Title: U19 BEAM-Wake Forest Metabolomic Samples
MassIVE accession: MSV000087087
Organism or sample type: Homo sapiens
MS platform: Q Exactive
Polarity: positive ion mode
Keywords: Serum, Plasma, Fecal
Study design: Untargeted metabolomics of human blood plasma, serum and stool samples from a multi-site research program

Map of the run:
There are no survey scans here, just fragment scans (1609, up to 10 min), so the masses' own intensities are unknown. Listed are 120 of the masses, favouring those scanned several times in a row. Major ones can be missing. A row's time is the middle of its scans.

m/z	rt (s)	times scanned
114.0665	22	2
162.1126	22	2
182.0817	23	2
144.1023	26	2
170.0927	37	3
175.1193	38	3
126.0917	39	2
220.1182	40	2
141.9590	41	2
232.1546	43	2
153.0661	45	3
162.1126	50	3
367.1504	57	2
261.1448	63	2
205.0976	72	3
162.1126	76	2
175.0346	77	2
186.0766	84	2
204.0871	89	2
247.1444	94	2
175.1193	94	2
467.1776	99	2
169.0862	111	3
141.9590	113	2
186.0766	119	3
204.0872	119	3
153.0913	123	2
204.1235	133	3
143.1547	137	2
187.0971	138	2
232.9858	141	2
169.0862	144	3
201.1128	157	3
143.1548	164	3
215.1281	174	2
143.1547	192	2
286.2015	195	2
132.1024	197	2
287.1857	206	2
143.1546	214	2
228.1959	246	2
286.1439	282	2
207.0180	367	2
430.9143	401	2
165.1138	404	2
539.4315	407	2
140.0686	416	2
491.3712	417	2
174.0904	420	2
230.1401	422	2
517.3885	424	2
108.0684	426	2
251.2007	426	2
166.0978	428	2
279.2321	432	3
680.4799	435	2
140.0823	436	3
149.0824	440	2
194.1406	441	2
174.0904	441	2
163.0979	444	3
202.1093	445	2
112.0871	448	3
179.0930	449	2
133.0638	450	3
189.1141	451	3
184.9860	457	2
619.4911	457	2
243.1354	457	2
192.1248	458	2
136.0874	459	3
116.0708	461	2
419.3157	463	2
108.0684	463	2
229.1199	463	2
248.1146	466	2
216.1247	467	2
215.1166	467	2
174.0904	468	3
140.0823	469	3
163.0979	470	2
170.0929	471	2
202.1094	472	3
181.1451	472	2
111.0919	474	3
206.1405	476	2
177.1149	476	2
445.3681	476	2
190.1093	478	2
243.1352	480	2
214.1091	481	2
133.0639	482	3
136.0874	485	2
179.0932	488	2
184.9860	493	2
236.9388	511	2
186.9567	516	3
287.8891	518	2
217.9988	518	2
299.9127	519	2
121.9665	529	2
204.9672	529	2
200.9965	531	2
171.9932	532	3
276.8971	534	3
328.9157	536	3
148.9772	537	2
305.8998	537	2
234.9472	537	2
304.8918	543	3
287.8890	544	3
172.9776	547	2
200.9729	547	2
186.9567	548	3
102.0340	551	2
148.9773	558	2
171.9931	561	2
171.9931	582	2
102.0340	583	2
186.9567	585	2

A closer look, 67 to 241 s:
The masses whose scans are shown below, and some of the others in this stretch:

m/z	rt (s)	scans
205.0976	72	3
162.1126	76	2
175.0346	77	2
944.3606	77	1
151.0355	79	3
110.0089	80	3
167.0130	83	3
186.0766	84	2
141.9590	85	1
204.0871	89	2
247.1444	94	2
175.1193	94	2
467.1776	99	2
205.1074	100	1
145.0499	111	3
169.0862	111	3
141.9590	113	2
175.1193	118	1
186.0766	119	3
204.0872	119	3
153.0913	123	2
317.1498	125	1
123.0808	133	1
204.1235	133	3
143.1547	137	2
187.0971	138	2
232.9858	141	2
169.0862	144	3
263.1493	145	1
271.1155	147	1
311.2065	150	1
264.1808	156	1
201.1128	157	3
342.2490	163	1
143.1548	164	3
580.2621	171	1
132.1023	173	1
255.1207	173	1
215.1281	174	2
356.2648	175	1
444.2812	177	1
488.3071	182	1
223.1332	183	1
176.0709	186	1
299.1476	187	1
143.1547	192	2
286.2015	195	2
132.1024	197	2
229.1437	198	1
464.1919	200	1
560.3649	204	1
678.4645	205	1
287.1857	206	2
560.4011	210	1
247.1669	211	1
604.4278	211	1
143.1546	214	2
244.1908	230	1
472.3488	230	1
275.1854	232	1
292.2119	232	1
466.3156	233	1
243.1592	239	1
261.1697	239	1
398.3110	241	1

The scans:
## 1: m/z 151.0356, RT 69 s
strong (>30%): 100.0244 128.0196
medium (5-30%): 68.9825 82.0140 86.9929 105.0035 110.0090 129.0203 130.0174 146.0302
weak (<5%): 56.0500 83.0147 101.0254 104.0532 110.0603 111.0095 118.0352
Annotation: Likely magnesium adduct ion: MgC5H7N2O2+.

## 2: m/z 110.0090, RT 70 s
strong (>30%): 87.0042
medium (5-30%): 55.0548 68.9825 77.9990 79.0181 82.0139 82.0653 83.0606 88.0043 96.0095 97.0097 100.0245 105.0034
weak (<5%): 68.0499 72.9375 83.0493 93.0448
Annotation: Likely magnesium adduct ion: MgC3H4NO2+.

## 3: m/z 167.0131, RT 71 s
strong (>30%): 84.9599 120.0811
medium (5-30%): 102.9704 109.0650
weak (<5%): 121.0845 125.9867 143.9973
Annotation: Likely calcium adduct ion: CaC5H7N2O2+.

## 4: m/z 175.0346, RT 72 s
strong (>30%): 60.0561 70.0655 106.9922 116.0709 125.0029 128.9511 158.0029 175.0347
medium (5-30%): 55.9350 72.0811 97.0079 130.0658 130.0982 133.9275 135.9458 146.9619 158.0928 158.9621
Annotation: No annotation.

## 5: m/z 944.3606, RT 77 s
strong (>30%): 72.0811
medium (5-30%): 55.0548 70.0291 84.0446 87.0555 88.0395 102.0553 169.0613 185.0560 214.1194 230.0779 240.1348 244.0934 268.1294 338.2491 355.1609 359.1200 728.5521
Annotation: Fragments with one fitting formula: 169.0613 C7H9N2O3+, 102.0553 C4H8NO2+, 88.0395 C3H6NO2+, 87.0555 C3H7N2O+, 84.0446 C4H6NO+, 72.0811 C4H10N+, 70.0291 C3H4NO+, 55.0548 C4H7+.

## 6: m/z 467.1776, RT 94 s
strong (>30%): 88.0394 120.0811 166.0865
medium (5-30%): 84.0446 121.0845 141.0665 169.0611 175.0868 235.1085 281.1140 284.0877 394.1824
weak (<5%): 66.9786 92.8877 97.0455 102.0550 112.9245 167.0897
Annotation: Likely formula C20H26N4O9 ([M+H]+, ion C20H27N4O9+).
Peak assignments:
- 84.0446: C4H6NO+
- 88.0394: C3H6NO2+
- 102.0550: C4H8NO2+
- 120.0811: C8H10N+
- 141.0665: C6H9N2O2+
- 166.0865: C9H12NO2+
- 169.0611: C7H9N2O3+
- 175.0868: C10H11N2O+
- 235.1085: C12H15N2O3+
- 281.1140: C13H17N2O5+
- 284.0877: C11H14N3O6+
Chance of each structure for C20H26N4O9 [M+H]+:
- NC(CCC(=O)O)C(=O)NCC(=O)NC(CC(=O)O)C(=O)NC(Cc1ccccc1)C(=O)O (in silico) (20%)
- other (80%)

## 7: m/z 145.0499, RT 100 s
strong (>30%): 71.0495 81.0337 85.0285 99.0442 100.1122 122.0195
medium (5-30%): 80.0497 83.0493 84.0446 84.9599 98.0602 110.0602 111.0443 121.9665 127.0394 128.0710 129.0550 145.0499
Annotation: The ion is C6H9O4+.
Peak assignments:
- 71.0495: C4H7O+
- 81.0337: C5H5O+
- 83.0493: C5H7O+
- 85.0285: C4H5O2+
- 99.0442: C5H7O2+
- 127.0394: C6H7O3+
- 145.0499: precursor

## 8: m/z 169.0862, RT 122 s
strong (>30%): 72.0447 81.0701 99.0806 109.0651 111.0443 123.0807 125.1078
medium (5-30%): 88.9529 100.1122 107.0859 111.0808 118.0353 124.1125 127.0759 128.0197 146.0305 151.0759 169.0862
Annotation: The ion is C9H13O3+.
Peak assignments:
- 81.0701: C6H9+
- 99.0806: C6H11O+
- 107.0859: C8H11+
- 109.0651: C7H9O+
- 111.0443: C6H7O2+
- 111.0808: C7H11O+
- 123.0807: C8H11O+
- 127.0759: C7H11O2+
- 151.0759: C9H11O2+
- 169.0862: precursor
Chance of each structure for C9H12O3 [M+H]+:
- 4,4-dimethyl-3-(2-oxopropylidene)oxolan-2-one, CC(=O)C=C1C(=O)OCC1(C)C (8%)
- Epoxyoxophorone, CC1(C)CC(=O)C2OC2(C)C1=O (4%)
- other (88%)

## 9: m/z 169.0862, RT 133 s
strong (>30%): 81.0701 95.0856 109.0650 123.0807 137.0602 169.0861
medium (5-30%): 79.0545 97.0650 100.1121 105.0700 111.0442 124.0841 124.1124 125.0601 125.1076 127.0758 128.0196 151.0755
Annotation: The ion is C9H13O3+.
Peak assignments:
- 79.0545: C6H7+
- 81.0701: C6H9+
- 95.0856: C7H11+
- 97.0650: C6H9O+
- 105.0700: C8H9+
- 109.0650: C7H9O+
- 111.0442: C6H7O2+
- 123.0807: C8H11O+
- 125.0601: C7H9O2+
- 127.0758: C7H11O2+
- 137.0602: C8H9O2+
- 151.0755: C9H11O2+
- 169.0861: precursor

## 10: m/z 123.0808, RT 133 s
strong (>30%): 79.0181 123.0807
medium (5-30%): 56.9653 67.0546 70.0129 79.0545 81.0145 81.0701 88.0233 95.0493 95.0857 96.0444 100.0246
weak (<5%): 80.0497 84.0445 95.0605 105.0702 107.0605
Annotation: Likely formula C8H10O ([M+H]+, ion C8H11O+).
Peak assignments:
- 67.0546: C5H7+
- 79.0181: C5H3O+
- 79.0545: C6H7+
- 81.0701: C6H9+
- 95.0493: C6H7O+
- 95.0857: C7H11+
- 105.0702: C8H9+
- 123.0807: precursor

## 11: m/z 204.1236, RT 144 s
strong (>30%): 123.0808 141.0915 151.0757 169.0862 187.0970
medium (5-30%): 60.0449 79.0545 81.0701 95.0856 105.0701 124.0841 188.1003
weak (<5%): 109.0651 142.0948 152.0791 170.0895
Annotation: The ion is C9H18NO4+.
Peak assignments:
- 79.0545: C6H7+
- 81.0701: C6H9+
- 95.0856: C7H11+
- 105.0701: C8H9+
- 123.0808: C8H11O+
- 141.0915: C8H13O2+
- 151.0757: C9H11O2+
- 169.0862: C9H13O3+
- 187.0970: C9H15O4+

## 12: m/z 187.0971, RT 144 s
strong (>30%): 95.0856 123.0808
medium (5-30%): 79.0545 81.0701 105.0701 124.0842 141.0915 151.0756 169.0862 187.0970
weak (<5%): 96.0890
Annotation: The ion is C9H15O4+.
Peak assignments:
- 79.0545: C6H7+
- 81.0701: C6H9+
- 95.0856: C7H11+
- 105.0701: C8H9+
- 123.0808: C8H11O+
- 141.0915: C8H13O2+
- 151.0756: C9H11O2+
- 169.0862: C9H13O3+
- 187.0970: precursor

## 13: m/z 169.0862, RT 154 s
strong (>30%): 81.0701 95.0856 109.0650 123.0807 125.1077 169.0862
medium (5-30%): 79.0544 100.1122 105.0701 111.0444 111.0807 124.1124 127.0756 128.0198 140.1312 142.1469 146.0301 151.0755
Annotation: The ion is C9H13O3+.
Peak assignments:
- 79.0544: C6H7+
- 81.0701: C6H9+
- 95.0856: C7H11+
- 105.0701: C8H9+
- 109.0650: C7H9O+
- 111.0444: C6H7O2+
- 111.0807: C7H11O+
- 123.0807: C8H11O+
- 127.0756: C7H11O2+
- 151.0755: C9H11O2+
- 169.0862: precursor

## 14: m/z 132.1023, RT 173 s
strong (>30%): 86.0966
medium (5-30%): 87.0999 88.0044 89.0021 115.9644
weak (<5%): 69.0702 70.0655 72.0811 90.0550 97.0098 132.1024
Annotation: Likely formula C6H13NO2 ([M+H]+, ion C6H14NO2+).
Peak assignments:
- 70.0655: C4H8N+
- 72.0811: C4H10N+
- 86.0966: C5H12N+
- 132.1024: precursor
Chance of each structure for C6H13NO2 [M+H]+:
- Leucine, CC(C)CC(N)C(=O)O (13%)
- Isoleucine, CCC(C)C(N)C(=O)O (6%)
- Norleucine, CCCCC(N)C(=O)O (4%)
- other (77%)

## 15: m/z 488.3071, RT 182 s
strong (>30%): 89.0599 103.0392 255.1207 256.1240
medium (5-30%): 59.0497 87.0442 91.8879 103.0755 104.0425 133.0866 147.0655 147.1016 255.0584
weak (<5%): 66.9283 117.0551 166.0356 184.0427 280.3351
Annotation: Tentative composition C21H46NO11+. This spectrum alone may not be enough to confirm it.
Peak assignments:
- 59.0497: C3H7O+
- 87.0442: C4H7O2+
- 89.0599: C4H9O2+
- 103.0392: C4H7O3+
- 103.0755: C5H11O2+
- 117.0551: C5H9O3+
- 133.0866: C6H13O3+
- 147.0655: C6H11O4+
- 147.1016: C7H15O3+
- 166.0356: C4H8NO6+

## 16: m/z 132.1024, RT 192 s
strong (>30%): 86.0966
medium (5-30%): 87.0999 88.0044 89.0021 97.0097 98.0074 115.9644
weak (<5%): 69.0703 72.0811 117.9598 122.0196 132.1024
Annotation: Likely formula C6H13NO2 ([M+H]+, ion C6H14NO2+). Likely class: Carboxylic acids and derivatives.
Peak assignments:
- 72.0811: C4H10N+
- 86.0966: C5H12N+
- 132.1024: precursor
Chance of each structure for C6H13NO2 [M+H]+:
- Leucine, CC(C)CC(N)C(=O)O (13%)
- Isoleucine, CCC(C)C(N)C(=O)O (6%)
- Norleucine, CCCCC(N)C(=O)O (4%)
- other (77%)

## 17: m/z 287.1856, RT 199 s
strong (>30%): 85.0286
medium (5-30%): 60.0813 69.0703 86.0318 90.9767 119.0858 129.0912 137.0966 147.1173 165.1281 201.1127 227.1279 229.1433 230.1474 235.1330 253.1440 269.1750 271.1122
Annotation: Likely formula C15H26O5 ([M+H]+, ion C15H27O5+).
Peak assignments:
- 69.0703: C5H9+
- 85.0286: C4H5O2+
- 119.0858: C9H11+
- 129.0912: C7H13O2+
- 137.0966: C9H13O+
- 147.1173: C11H15+
- 165.1281: C11H17O+
- 201.1127: C10H17O4+
- 227.1279: C12H19O4+
- 229.1433: C12H21O4+
- 235.1330: C14H19O3+
- 253.1440: C14H21O4+
- 269.1750: C15H25O4+

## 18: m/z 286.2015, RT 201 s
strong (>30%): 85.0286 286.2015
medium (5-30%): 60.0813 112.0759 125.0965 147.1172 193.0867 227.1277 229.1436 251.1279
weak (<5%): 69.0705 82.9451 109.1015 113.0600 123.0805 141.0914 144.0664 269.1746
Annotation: Lipid: CAR 8:1 (C15H27NO4, [M+H]+).
Peak assignments:
- 60.0813: C3H10N+
- 85.0286: C4H5O2+
- 109.1015: C8H13+
- 112.0759: C6H10NO+
- 113.0600: C6H9O2+
- 123.0805: C8H11O+
- 125.0965: C8H13O+
- 141.0914: C8H13O2+
- 144.0664: C6H10NO3+
- 147.1172: C11H15+
- 227.1277: C12H19O4+
- 229.1436: C12H21O4+
- 269.1746: C15H25O4+
- 286.2015: precursor

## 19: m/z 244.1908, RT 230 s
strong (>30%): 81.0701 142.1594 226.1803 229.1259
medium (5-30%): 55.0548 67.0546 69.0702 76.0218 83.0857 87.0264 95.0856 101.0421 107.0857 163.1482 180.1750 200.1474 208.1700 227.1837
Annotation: Likely formula C13H25NO3 ([M+H]+, ion C13H26NO3+).
Peak assignments:
- 55.0548: C4H7+
- 67.0546: C5H7+
- 69.0702: C5H9+
- 81.0701: C6H9+
- 83.0857: C6H11+
- 95.0856: C7H11+
- 107.0857: C8H11+
- 142.1594: C9H20N+
- 163.1482: C12H19+
- 180.1750: C12H22N+
- 208.1700: C13H22NO+
- 226.1803: C13H24NO2+

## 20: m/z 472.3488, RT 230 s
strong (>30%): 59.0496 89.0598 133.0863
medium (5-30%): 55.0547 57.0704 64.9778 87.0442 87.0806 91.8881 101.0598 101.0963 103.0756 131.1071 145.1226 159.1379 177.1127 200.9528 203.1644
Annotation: Likely formula C22H46O9 ([M+NH4]+, ion C22H50NO9+).
Peak assignments:
- 55.0547: C4H7+
- 57.0704: C4H9+
- 59.0496: C3H7O+
- 87.0442: C4H7O2+
- 87.0806: C5H11O+
- 89.0598: C4H9O2+
- 101.0598: C5H9O2+
- 101.0963: C6H13O+
- 103.0756: C5H11O2+
- 131.1071: C7H15O2+
- 133.0863: C6H13O3+
- 145.1226: C8H17O2+
- 159.1379: C9H19O2+
- 177.1127: C8H17O4+
- 203.1644: C11H23O3+

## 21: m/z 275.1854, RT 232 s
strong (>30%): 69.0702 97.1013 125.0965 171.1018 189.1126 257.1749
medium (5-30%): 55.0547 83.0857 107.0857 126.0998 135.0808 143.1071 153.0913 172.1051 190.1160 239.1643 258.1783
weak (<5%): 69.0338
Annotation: Likely formula C14H26O5 ([M+H]+, ion C14H27O5+).
Peak assignments:
- 55.0547: C4H7+
- 69.0338: C4H5O+
- 69.0702: C5H9+
- 83.0857: C6H11+
- 97.1013: C7H13+
- 107.0857: C8H11+
- 125.0965: C8H13O+
- 135.0808: C9H11O+
- 143.1071: C8H15O2+
- 171.1018: C9H15O3+
- 189.1126: C9H17O4+
- 239.1643: C14H23O3+
- 257.1749: C14H25O4+

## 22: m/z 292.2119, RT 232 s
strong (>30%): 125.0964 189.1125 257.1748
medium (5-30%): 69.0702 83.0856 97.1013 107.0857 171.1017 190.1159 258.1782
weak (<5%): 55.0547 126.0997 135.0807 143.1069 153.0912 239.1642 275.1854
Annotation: Comes out with scan 21, and the two masses fit one molecule, C14H26O5, as [M+H]+ there and [M+NH4]+ here. Tentatively neopentyl glycol azelate, CC(C)(CO)COC(=O)CCCCCCCC(=O)O (C14H26O5, [M+NH4]+).
Peak assignments:
- 69.0702: C5H9+
- 83.0856: C6H11+
- 97.1013: C7H13+
- 107.0857: C8H11+
- 125.0964: C8H13O+
- 189.1125: C9H17O4+
- 257.1748: C14H25O4+
- 275.1854: C14H27O5+
Chance of each structure for C14H26O5 [M+NH4]+:
- neopentyl glycol azelate, CC(C)(CO)COC(=O)CCCCCCCC(=O)O (54%)
- 9-(5-hydroxypentoxy)-9-oxononanoic acid, O=C(O)CCCCCCCC(=O)OCCCCCO (4%)
- other (42%)

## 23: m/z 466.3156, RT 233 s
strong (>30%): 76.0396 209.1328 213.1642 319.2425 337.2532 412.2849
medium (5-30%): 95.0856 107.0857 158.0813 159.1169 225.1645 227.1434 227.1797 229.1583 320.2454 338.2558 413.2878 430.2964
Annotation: Level 3: C26H43NO6 | [M+H]+ | glycocholic acid or isomer | CC(CCC(O)=NCC(=O)O)C1CCC2C3C(O)CC4CC(O)CCC4(C)C3CC(O)C12C.
Peak assignments:
- 76.0396: C2H6NO2+
- 95.0856: C7H11+
- 107.0857: C8H11+
- 158.0813: C7H12NO3+
- 159.1169: C12H15+
- 209.1328: C16H17+
- 213.1642: C16H21+
- 225.1645: C17H21+
- 227.1434: C16H19O+
- 227.1797: C17H23+
- 319.2425: C24H31+
- 337.2532: C24H33O+
- 412.2849: C26H38NO3+
- 430.2964: C26H40NO4+

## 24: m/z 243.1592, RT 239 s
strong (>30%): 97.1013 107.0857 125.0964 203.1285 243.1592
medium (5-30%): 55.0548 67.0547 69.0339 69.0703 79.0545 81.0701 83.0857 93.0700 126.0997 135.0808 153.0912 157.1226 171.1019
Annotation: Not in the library, but it fragments like Azelaic acid (O=C(O)CCCCCCCC(=O)O) offset by +54.0470 = +C4H6. That gives C13H22O4 ([M+H]+). The scaffold is a hypothesis.
Peak assignments:
- 55.0548: C4H7+
- 67.0547: C5H7+
- 69.0339: C4H5O+
- 69.0703: C5H9+
- 79.0545: C6H7+
- 81.0701: C6H9+
- 83.0857: C6H11+
- 93.0700: C7H9+
- 97.1013: C7H13+
- 107.0857: C8H11+
- 125.0964: C8H13O+
- 153.0912: C9H13O2+
- 171.1019: C9H15O3+
- 243.1592: precursor

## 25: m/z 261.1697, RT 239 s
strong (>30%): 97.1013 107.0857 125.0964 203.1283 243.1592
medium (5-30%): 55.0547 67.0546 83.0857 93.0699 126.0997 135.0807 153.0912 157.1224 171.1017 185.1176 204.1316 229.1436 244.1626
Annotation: Likely formula C13H24O5 ([M+H]+, ion C13H25O5+). Likely class: Fatty Acyls.
Peak assignments:
- 55.0547: C4H7+
- 67.0546: C5H7+
- 83.0857: C6H11+
- 93.0699: C7H9+
- 97.1013: C7H13+
- 107.0857: C8H11+
- 125.0964: C8H13O+
- 135.0807: C9H11O+
- 157.1224: C9H17O2+
- 171.1017: C9H15O3+
- 185.1176: C10H17O3+
- 203.1283: C10H19O4+
- 229.1436: C12H21O4+
- 243.1592: C13H23O4+
Chance of each structure for C13H24O5 [M+H]+:
- 9-O-(3-hydroxypropyl) 1-O-methyl nonanedioate, COC(=O)CCCCCCCC(=O)OCCCO (in silico) (15%)
- 9-(4-hydroxybutoxy)-9-oxononanoic acid, O=C(O)CCCCCCCC(=O)OCCCCO (4%)
- other (81%)

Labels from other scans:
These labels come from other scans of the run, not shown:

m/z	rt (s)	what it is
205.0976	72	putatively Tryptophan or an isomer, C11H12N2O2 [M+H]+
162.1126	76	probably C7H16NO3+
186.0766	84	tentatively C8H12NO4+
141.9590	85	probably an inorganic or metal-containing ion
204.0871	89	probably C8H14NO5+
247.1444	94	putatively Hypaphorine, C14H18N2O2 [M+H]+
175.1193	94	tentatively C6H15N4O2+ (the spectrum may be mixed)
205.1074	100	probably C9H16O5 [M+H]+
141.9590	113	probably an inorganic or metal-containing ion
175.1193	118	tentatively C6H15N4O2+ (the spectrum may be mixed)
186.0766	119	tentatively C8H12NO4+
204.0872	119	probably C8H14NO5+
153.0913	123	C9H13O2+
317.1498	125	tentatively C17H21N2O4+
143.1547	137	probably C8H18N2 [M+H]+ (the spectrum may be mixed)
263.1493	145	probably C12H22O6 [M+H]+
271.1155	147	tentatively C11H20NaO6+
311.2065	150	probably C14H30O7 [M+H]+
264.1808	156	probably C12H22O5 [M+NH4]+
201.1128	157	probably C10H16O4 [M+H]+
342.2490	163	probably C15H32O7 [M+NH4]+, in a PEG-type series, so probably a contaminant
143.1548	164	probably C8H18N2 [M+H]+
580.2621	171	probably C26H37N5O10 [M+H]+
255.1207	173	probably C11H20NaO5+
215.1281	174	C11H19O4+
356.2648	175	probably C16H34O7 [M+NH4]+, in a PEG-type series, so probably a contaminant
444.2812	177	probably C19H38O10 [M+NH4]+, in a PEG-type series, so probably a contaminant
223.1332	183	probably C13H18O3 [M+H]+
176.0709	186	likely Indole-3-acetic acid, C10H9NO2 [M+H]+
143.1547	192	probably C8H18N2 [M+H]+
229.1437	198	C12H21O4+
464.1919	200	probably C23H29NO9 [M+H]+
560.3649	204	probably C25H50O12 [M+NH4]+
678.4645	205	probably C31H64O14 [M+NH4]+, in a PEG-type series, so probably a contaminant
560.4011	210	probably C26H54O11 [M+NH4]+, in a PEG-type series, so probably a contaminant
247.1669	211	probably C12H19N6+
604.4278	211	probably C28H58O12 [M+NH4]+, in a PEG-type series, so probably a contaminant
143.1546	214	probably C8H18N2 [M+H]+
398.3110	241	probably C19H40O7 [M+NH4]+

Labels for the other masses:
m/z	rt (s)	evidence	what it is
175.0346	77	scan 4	unlabelled
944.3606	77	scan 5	unlabelled
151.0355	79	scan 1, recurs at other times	probably a magnesium adduct ion (perhaps background, or a peak's tail)
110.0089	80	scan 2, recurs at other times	probably a magnesium adduct ion (perhaps background, or a peak's tail)
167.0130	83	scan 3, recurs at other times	probably a calcium adduct ion (perhaps background, or a peak's tail)
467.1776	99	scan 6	probably C20H26N4O9 [M+H]+
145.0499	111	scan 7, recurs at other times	C6H9O4+ (perhaps background, or a peak's tail)
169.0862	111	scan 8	C9H13O3+
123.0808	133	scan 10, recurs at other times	probably C8H10O [M+H]+ (perhaps background, or a peak's tail)
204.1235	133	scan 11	C9H18NO4+
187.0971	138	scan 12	C9H15O4+
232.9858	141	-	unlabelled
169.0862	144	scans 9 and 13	C9H13O3+
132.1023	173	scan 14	probably C6H13NO2 [M+H]+
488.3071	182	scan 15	tentatively C21H46NO11+, in a PEG-type series, so probably a contaminant
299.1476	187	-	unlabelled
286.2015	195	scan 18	CAR 8:1, C15H27NO4 [M+H]+
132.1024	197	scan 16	probably C6H13NO2 [M+H]+
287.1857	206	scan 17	probably C15H26O5 [M+H]+
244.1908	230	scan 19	probably C13H25NO3 [M+H]+
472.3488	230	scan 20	probably C22H46O9 [M+NH4]+
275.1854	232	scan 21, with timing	probably [M+H]+ of the molecule that gives 292.2119 (tentatively neopentyl glycol azelate), usually a lab contaminant
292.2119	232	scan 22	tentatively neopentyl glycol azelate, C14H26O5 [M+NH4]+, usually a lab contaminant
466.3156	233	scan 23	tentatively glycocholic acid or an isomer, C26H43NO6 [M+H]+
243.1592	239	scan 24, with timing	probably [M+H-H2O]+ of the molecule that gives 261.1697 (C13H24O5)
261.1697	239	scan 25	probably C13H24O5 [M+H]+

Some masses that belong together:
- At 232 s, 2 masses probably come from one molecule, tentatively neopentyl glycol azelate (C14H26O5), usually a lab contaminant: 292.2119 [M+NH4]+ and 275.1854 [M+H]+.
- At 239 s, 2 masses probably come from one molecule, C13H24O5: 261.1697 [M+H]+ and 243.1592 [M+H-H2O]+.